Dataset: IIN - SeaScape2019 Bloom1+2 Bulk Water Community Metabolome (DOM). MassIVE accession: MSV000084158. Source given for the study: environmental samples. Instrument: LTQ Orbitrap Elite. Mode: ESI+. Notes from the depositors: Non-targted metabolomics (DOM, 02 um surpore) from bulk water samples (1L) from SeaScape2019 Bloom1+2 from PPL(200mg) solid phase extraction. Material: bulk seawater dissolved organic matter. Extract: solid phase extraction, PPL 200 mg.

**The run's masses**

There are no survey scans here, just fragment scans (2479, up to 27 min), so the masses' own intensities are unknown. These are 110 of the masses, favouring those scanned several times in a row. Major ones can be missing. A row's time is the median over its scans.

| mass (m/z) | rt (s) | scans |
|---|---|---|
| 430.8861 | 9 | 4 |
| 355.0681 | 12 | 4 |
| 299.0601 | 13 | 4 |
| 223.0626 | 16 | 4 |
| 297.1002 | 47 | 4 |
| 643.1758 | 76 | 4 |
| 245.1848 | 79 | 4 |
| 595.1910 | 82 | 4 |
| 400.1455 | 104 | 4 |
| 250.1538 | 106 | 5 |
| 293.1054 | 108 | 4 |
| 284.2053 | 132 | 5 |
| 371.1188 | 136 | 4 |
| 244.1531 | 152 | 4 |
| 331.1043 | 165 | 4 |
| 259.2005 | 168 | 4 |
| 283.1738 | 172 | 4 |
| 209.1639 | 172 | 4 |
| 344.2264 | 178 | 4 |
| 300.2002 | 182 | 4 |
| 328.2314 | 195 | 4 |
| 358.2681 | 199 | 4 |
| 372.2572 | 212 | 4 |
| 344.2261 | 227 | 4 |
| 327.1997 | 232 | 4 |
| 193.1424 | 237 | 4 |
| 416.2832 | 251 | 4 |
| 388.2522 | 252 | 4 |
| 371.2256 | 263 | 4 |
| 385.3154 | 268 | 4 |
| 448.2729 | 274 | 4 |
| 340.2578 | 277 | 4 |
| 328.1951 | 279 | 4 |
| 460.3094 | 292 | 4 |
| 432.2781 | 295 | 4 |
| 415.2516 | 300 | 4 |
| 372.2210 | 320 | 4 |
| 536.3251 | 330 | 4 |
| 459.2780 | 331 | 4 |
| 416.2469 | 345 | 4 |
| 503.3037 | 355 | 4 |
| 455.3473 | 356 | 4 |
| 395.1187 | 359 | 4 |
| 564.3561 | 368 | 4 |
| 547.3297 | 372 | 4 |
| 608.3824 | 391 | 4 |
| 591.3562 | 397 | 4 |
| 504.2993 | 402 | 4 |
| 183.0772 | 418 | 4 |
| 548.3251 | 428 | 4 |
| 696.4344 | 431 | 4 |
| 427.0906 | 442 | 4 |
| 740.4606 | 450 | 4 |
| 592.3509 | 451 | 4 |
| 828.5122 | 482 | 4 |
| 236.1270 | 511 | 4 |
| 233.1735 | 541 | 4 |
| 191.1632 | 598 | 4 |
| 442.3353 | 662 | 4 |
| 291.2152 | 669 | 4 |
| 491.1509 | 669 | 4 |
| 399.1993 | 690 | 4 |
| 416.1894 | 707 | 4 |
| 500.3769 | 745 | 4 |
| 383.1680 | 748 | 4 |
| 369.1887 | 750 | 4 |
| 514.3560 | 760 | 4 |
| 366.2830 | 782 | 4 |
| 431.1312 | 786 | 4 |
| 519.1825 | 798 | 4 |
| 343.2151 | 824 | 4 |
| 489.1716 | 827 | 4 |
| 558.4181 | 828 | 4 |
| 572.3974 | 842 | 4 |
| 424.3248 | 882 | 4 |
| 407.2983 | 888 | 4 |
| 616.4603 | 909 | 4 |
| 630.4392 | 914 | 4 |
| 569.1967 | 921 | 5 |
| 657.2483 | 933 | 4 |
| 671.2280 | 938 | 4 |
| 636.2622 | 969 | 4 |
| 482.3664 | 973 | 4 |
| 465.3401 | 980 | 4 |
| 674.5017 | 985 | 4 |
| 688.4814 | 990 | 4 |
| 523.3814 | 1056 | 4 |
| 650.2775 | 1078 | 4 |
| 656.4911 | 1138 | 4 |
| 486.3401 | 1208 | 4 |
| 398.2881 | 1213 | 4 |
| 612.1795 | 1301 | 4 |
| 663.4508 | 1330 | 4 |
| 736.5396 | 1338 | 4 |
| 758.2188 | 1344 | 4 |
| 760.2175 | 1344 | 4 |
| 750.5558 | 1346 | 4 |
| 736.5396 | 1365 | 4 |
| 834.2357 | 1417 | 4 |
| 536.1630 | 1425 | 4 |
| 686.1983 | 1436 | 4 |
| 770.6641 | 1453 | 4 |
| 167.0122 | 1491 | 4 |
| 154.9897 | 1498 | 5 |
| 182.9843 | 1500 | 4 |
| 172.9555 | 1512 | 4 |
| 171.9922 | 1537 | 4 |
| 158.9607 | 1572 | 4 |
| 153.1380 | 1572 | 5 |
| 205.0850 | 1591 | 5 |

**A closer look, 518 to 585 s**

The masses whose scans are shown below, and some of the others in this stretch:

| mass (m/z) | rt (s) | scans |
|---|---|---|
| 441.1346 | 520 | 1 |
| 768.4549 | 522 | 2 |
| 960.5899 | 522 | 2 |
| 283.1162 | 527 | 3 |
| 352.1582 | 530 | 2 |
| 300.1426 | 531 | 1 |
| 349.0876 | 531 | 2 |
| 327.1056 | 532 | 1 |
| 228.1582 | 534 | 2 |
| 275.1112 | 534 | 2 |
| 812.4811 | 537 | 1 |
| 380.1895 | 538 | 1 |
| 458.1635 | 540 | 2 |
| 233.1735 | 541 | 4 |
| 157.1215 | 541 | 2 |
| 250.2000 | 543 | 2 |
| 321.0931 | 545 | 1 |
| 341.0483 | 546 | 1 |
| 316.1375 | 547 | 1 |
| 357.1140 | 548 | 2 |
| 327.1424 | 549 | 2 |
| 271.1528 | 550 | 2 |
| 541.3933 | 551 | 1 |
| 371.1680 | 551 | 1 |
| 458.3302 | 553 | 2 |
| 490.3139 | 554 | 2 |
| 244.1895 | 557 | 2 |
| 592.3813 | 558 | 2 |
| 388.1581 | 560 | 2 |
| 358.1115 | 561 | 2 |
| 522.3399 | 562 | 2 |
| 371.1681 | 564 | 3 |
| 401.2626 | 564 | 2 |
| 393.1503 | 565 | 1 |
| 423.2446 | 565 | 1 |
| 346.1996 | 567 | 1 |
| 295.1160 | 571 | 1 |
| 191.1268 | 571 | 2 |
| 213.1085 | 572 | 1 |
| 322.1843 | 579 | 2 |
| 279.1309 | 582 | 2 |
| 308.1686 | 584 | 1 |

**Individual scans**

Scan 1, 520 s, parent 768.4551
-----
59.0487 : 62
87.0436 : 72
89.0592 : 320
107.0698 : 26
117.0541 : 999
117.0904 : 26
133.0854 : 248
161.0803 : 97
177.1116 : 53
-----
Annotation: Tentatively COC(=O)COCCOCCOCCOCCOCCOCCOCCOCCOCCOCCOCCOCCOCCOCCOCCO (C33H66O18, [M+NH4]+). Estimated probability 0.52.
Candidates for C33H66O18 [M+NH4]+, with the chance of each: 0.52 COC(=O)COCCOCCOCCOCCOCCOCCOCCOCCOCCOCCOCCOCCOCCOCCOCCO; 0.09 O=C(O)CCOCCOCCOCCOCCOCCOCCOCCOCCOCCOCCOCCOCCOCCOCCOCCO; 0.39 not listed
Fragment ions: m/z 59.0487 C3H7O+; m/z 87.0436 C4H7O2+; m/z 89.0592 C4H9O2+; m/z 117.0541 C5H9O3+; m/z 133.0854 C6H13O3+; m/z 161.0803 C7H13O4+; m/z 177.1116 C8H17O4+

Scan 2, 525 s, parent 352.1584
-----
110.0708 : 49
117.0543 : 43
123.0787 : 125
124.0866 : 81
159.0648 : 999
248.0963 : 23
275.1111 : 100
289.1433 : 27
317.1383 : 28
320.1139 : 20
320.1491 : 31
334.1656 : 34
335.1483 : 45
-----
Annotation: Likely formula C14H22O9 ([M+NH4]+, ion C14H26NO9+). A better scan would help confirm this. Estimated probability 0.93.
Candidates for C14H22O9 [M+NH4]+, with the chance of each: 0.31 [2-acetyloxy-3-(2,3-diacetyloxypropoxy)propyl] acetate, CC(=O)OCC(COCC(COC(C)=O)OC(C)=O)OC(C)=O; 0.15 CC(=O)OCC(COC(C)=O)OC(COC(C)=O)COC(C)=O; 0.06 CC(=O)OCC(COC(C)=O)OCC(COC(C)=O)OC(C)=O; 0.48 not listed
Fragment ions: m/z 117.0543 C5H9O3+; m/z 159.0648 C7H11O4+ (C7H15NO5 lost); m/z 275.1111 C12H19O7+ (C2H7NO2 lost)

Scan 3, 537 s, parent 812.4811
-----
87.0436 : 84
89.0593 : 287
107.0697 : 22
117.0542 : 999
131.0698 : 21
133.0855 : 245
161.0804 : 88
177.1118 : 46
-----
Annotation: Tentatively COC(=O)COCCOCCOCCOCCOCCOCCOCCOCCOCCOCCOCCOCCOCCOCCOCCOCCO (C35H70O19, [M+NH4]+). Estimated probability 0.64.
Candidates for C35H70O19 [M+NH4]+, with the chance of each: 0.64 COC(=O)COCCOCCOCCOCCOCCOCCOCCOCCOCCOCCOCCOCCOCCOCCOCCOCCO; 0.04 O=C(O)CCOCCOCCOCCOCCOCCOCCOCCOCCOCCOCCOCCOCCOCCOCCOCCOCCO; 0.32 not listed
Fragment ions: m/z 87.0436 C4H7O2+; m/z 89.0593 C4H9O2+; m/z 117.0542 C5H9O3+; m/z 133.0855 C6H13O3+; m/z 161.0804 C7H13O4+; m/z 177.1118 C8H17O4+

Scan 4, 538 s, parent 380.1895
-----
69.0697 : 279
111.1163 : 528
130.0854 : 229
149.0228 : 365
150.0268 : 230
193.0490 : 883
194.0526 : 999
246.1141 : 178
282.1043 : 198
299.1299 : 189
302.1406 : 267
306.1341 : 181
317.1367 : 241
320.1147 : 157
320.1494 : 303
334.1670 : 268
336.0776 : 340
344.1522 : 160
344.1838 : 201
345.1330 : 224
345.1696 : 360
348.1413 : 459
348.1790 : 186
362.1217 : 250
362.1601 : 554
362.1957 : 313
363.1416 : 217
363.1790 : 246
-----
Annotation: Ion formula probably C16H30NO9+. This ion alone may not settle the call.

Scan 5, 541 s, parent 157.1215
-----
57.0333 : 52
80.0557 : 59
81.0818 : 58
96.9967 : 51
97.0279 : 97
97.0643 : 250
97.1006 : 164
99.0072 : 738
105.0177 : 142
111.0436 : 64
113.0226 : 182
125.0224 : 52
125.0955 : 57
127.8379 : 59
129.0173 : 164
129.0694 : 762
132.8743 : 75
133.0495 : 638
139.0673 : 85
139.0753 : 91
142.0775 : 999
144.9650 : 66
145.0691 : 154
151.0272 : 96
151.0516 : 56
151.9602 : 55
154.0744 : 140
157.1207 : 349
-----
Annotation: Likely formula C9H16O2 ([M+H]+, ion C9H17O2+).

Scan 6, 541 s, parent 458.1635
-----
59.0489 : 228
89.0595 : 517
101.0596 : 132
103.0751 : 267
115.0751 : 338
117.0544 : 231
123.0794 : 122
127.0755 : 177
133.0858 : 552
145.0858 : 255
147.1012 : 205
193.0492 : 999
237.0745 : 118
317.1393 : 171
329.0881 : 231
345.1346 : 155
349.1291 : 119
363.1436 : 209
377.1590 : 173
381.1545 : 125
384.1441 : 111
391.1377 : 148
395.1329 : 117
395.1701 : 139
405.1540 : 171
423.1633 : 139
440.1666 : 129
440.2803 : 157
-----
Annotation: Ion formula probably C20H28NO11+. Estimated probability 0.60.
Fragment ions: m/z 59.0489 C3H7O+; m/z 89.0595 C4H9O2+; m/z 101.0596 C5H9O2+; m/z 103.0751 C5H11O2+; m/z 115.0751 C6H11O2+; m/z 117.0544 C5H9O3+; m/z 123.0794 C8H11O+; m/z 127.0755 C7H11O2+; m/z 133.0858 C6H13O3+; m/z 145.0858 C7H13O3+; m/z 147.1012 C7H15O3+; m/z 193.0492 C10H9O4+; m/z 237.0745 C12H13O5+; m/z 329.0881 C17H15NO6+•; m/z 363.1436 C19H23O7+ (CH5NO4 lost); m/z 381.1545 C19H25O8+ (CH3NO3 lost); m/z 395.1329 C19H23O9+ (CH5NO2 lost)

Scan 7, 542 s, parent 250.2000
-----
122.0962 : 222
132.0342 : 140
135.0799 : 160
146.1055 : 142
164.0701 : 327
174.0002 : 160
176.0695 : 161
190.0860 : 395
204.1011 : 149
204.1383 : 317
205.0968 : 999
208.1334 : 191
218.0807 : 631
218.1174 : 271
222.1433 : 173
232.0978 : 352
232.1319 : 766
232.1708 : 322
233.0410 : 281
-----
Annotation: Ion formula probably C12H28NO4+. This ion alone may not settle the call.

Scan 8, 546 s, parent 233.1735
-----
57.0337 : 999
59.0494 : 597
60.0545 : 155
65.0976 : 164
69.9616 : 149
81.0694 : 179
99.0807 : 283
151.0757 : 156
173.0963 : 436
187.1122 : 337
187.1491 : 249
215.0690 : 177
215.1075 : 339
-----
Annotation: Likely formula C12H24O4 ([M+H]+, ion C12H25O4+).

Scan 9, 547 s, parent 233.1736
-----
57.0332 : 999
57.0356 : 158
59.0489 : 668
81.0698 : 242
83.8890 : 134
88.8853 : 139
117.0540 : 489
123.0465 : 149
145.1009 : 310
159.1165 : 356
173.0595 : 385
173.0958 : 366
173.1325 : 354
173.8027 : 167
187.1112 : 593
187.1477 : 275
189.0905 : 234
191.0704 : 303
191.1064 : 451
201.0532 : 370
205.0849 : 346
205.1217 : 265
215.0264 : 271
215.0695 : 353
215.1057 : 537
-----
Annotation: The ion is C12H25O4+.

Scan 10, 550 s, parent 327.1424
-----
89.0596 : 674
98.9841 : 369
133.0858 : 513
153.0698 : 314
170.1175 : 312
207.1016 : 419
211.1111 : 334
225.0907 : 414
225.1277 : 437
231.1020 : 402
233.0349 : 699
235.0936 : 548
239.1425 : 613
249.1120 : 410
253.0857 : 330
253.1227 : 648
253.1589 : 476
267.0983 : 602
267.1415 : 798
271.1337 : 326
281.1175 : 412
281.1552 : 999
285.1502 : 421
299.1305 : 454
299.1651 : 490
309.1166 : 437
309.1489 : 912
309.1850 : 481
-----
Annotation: The ion is C16H23O7+. A better scan would help confirm this.

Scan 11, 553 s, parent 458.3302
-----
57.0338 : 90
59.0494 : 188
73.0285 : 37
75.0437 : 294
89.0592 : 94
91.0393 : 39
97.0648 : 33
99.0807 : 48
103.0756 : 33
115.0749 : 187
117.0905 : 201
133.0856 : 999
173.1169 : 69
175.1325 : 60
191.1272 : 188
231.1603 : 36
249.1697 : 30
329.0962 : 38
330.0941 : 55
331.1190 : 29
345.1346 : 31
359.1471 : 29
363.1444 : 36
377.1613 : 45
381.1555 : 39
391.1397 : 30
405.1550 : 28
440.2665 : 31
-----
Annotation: Likely formula C21H44O9 ([M+NH4]+, ion C21H48NO9+). Estimated probability 0.90.
Candidates for C21H44O9 [M+NH4]+, with the chance of each: 0.18 CC(O)COC(C)COCC(COCC(C)OCC(C)O)OCC(C)OCC(C)O; 0.11 CC(CO)OCC(C)OCC(C)OCC(C)OCC(C)OCC(C)OCC(O)CO; 0.71 not listed
Fragment ions: m/z 57.0338 C3H5O+; m/z 59.0494 C3H7O+; m/z 75.0437 C3H7O2+; m/z 89.0592 C4H9O2+; m/z 99.0807 C6H11O+; m/z 115.0749 C6H11O2+; m/z 117.0905 C6H13O2+; m/z 133.0856 C6H13O3+; m/z 173.1169 C9H17O3+; m/z 175.1325 C9H19O3+; m/z 191.1272 C9H19O4+

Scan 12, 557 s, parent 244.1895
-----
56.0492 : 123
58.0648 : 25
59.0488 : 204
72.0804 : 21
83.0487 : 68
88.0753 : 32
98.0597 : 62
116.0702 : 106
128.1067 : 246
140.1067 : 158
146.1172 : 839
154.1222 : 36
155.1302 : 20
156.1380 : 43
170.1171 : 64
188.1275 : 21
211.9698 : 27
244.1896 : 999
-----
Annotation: Tentatively CC(C)(O)CON1C(C)(C)CC(=O)CC1(C)C (C13H25NO3, [M+H]+). Estimated probability 0.63.
Candidates for C13H25NO3 [M+H]+, with the chance of each: 0.63 CC(C)(O)CON1C(C)(C)CC(=O)CC1(C)C; 0.07 CC(C)(O)CON1CCC(=O)C(C)(C)C1(C)C; 0.30 not listed
Fragment ions: m/z 56.0492 C3H6N+ (C10H20O3 lost); m/z 59.0488 C3H7O+ (C10H19NO2 lost); m/z 83.0487 C5H7O+ (C8H19NO2 lost); m/z 98.0597 C5H8NO+ (C8H18O2 lost); m/z 116.0702 C5H10NO2+ (C8H16O lost); m/z 128.1067 C7H14NO+ (C6H12O2 lost); m/z 140.1067 C8H14NO+ (C5H12O2 lost); m/z 146.1172 C7H16NO2+ (C6H10O lost); m/z 154.1222 C9H16NO+ (C4H10O2 lost); m/z 156.1380 C9H18NO+ (C4H8O2 lost); m/z 170.1171 C9H16NO2+ (C4H10O lost); m/z 244.1896 C13H26NO3+ (precursor)

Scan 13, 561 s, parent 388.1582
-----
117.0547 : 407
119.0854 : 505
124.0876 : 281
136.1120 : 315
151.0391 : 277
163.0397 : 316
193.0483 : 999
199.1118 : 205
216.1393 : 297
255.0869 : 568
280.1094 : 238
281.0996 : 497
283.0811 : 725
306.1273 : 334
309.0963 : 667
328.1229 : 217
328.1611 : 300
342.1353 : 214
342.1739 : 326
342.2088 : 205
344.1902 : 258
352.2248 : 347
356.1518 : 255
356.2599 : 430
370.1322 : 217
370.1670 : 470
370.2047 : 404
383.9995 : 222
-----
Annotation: The ion is C17H26NO9+. A better scan would help confirm this.

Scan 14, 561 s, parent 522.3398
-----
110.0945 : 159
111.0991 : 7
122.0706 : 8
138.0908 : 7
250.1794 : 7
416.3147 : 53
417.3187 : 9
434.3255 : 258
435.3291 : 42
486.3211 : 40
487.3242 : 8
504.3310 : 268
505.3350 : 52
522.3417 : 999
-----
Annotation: Ion formula probably C29H48NO7+. Estimated probability 0.70.
Fragment ions: m/z 416.3147 C26H42NO3+ (C3H6O4 lost); m/z 434.3255 C26H44NO4+ (C3H4O3 lost); m/z 486.3211 C29H44NO5+ (2 H2O lost); m/z 504.3310 C29H46NO6+ (H2O lost); m/z 522.3417 C29H48NO7+ (precursor)

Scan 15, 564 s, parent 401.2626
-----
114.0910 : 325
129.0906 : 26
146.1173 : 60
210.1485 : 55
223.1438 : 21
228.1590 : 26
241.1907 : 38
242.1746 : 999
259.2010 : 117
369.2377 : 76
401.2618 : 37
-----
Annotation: Tentatively COC(=O)CCCCCNC(=O)CCCCC(=O)NCCCCCC(=O)OC or a related isomer (C20H36N2O6, [M+H]+). Estimated probability 0.52.
Fragment ions: m/z 114.0910 C6H12NO+; m/z 146.1173 C7H16NO2+; m/z 210.1485 C12H20NO2+ (C8H17NO4 lost); m/z 242.1746 C13H24NO3+ (C7H13NO3 lost); m/z 259.2010 C13H27N2O3+ (C7H10O3 lost); m/z 369.2377 C19H33N2O5+ (CH4O lost); m/z 401.2618 C20H37N2O6+ (precursor)

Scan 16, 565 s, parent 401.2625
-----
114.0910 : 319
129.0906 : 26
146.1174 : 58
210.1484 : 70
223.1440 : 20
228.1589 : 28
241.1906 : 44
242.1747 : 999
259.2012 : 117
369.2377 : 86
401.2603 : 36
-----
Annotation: Tentatively COC(=O)CCCCCNC(=O)CCCCC(=O)NCCCCCC(=O)OC or a related isomer (C20H36N2O6, [M+H]+). Estimated probability 0.52.
Fragment ions: m/z 114.0910 C6H12NO+; m/z 146.1174 C7H16NO2+; m/z 210.1484 C12H20NO2+ (C8H17NO4 lost); m/z 241.1906 C13H25N2O2+ (C7H12O4 lost); m/z 242.1747 C13H24NO3+ (C7H13NO3 lost); m/z 259.2012 C13H27N2O3+ (C7H10O3 lost); m/z 369.2377 C19H33N2O5+ (CH4O lost); m/z 401.2603 C20H37N2O6+ (precursor)

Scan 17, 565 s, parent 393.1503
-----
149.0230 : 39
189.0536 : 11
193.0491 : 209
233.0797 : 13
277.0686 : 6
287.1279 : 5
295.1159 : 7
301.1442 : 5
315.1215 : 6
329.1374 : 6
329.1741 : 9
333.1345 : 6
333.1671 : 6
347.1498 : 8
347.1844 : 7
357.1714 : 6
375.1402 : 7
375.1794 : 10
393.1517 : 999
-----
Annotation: Ion formula probably C18H26NaO8+. Estimated probability 0.61.
Fragment ions: m/z 149.0230 C8H5O3+; m/z 189.0536 C11H9O3+; m/z 193.0491 C10H9O4+; m/z 233.0797 C13H13O4+; m/z 393.1517 C18H26NaO8+ (precursor)

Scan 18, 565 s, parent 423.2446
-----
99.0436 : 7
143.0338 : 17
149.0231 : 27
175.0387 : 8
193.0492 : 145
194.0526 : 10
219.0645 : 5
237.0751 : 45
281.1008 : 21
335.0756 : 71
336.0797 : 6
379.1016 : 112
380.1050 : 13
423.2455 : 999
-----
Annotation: Comes out with scan 15, and together they fit one molecule, C20H36N2O6, as [M+H]+ there and [M+Na]+ here. That would make the ion C20H36N2NaO6+.

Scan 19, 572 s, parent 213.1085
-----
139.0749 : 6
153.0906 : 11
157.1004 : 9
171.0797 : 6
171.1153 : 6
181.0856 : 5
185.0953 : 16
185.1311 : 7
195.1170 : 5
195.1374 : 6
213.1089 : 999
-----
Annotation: The ion is C9H18NaO4+. This ion alone may not settle the call.

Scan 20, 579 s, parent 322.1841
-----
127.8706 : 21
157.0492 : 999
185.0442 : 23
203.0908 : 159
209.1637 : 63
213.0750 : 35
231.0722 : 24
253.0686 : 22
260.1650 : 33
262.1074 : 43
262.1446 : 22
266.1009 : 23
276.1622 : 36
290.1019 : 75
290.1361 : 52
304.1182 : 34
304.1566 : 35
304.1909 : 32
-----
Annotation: Likely formula C14H24O7 ([M+NH4]+, ion C14H28NO7+). A better scan would help confirm this. Estimated probability 0.89.
Fragment ions: m/z 157.0492 C7H9O4+; m/z 203.0908 C9H15O5+ (C5H13NO2 lost)

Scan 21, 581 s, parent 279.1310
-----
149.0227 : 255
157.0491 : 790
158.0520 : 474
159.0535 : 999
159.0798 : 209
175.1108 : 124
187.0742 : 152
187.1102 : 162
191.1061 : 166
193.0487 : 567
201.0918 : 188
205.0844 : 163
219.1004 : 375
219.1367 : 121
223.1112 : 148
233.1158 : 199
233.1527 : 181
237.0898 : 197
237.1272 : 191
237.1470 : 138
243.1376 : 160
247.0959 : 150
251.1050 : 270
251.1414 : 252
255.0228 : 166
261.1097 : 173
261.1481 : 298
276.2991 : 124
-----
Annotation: Low-mass fragments fit 157.0491 C7H9O4+.

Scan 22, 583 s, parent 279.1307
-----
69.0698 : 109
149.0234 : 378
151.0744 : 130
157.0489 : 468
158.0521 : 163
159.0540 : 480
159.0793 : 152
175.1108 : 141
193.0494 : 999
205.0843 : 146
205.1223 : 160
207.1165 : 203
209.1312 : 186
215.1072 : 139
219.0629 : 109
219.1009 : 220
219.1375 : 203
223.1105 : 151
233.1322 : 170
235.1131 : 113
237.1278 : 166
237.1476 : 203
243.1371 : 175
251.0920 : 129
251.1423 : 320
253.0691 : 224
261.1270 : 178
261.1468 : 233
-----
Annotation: Low-mass fragments fit 157.0489 C7H9O4+, 69.0698 C5H9+.

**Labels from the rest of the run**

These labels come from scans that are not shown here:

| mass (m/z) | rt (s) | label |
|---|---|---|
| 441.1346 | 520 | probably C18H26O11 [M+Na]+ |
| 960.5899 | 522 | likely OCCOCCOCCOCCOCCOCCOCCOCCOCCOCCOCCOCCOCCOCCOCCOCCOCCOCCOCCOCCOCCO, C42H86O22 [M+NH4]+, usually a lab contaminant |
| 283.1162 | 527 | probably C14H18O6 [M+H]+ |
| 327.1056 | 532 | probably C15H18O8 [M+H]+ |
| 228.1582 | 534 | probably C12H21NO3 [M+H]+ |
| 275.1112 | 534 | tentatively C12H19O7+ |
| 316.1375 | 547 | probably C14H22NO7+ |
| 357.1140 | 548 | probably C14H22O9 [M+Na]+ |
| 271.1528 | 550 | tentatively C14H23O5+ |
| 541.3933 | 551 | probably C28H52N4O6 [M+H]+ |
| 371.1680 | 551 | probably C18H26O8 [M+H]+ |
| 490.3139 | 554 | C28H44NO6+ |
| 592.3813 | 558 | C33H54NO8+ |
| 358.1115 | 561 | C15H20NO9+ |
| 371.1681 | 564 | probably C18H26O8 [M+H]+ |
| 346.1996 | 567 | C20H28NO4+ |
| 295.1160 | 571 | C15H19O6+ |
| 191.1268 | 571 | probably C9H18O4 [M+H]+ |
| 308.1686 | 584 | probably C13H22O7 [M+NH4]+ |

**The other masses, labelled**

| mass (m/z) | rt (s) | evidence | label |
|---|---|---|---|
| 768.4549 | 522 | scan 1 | tentatively COC(=O)COCCOCCOCCOCCOCCOCCOCCOCCOCCOCCOCCOCCOCCOCCOCCO, C33H66O18 [M+NH4]+, usually a lab contaminant |
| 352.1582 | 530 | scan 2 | probably C14H22O9 [M+NH4]+ |
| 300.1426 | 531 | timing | probably [M+NH4]+ of the molecule that gives 283.1162 (C14H18O6) |
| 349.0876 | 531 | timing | probably [M+Na]+ of the molecule that gives 327.1056 (C15H18O8) |
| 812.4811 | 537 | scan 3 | tentatively COC(=O)COCCOCCOCCOCCOCCOCCOCCOCCOCCOCCOCCOCCOCCOCCOCCOCCO, C35H70O19 [M+NH4]+, usually a lab contaminant |
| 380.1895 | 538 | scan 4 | tentatively C16H30NO9+ |
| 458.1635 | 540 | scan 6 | tentatively C20H28NO11+ |
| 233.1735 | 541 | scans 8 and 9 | probably C12H24O4 [M+H]+ |
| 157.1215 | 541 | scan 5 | probably C9H16O2 [M+H]+ |
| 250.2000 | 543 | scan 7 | tentatively C12H28NO4+ |
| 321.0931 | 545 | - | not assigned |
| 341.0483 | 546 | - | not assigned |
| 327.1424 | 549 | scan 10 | probably C16H23O7+ |
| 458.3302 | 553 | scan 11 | probably C21H44O9 [M+NH4]+ |
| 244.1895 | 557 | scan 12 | tentatively CC(C)(O)CON1C(C)(C)CC(=O)CC1(C)C, C13H25NO3 [M+H]+, usually a lab contaminant |
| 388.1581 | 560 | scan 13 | probably C17H26NO9+ |
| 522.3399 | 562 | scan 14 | tentatively C29H48NO7+ |
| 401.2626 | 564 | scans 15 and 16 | tentatively COC(=O)CCCCCNC(=O)CCCCC(=O)NCCCCCC(=O)OC or an isomer, C20H36N2O6 [M+H]+, usually a lab contaminant |
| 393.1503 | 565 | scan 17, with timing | probably [M+Na]+ of the molecule that gives 371.1681 (C18H26O8) |
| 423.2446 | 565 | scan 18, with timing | probably [M+Na]+ of the molecule that gives 401.2626 (tentatively COC(=O)CCCCCNC(=O)CCCCC(=O)NCCCCCC(=O)OC or an isomer), usually a lab contaminant |
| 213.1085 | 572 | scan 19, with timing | probably [M+Na]+ of the molecule that gives 191.1268 (C9H18O4) |
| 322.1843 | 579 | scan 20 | probably C14H24O7 [M+NH4]+ |
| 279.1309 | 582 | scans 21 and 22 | not assigned |

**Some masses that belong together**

- At 527 s, 2 masses probably come from one molecule, C14H18O6: 283.1162 [M+H]+ and 300.1426 [M+NH4]+.
- At 532 s, 2 masses probably come from one molecule, C15H18O8: 327.1056 [M+H]+ and 349.0876 [M+Na]+.
- At 564 s, 2 masses probably come from one molecule, C18H26O8: 371.1681 [M+H]+ and 393.1503 [M+Na]+.
- At 564 s, 2 masses probably come from one molecule, tentatively COC(=O)CCCCCNC(=O)CCCCC(=O)NCCCCCC(=O)OC or an isomer (C20H36N2O6), usually a lab contaminant: 401.2626 [M+H]+ and 423.2446 [M+Na]+.
- At 571 s, 2 masses probably come from one molecule, C9H18O4: 191.1268 [M+H]+ and 213.1085 [M+Na]+.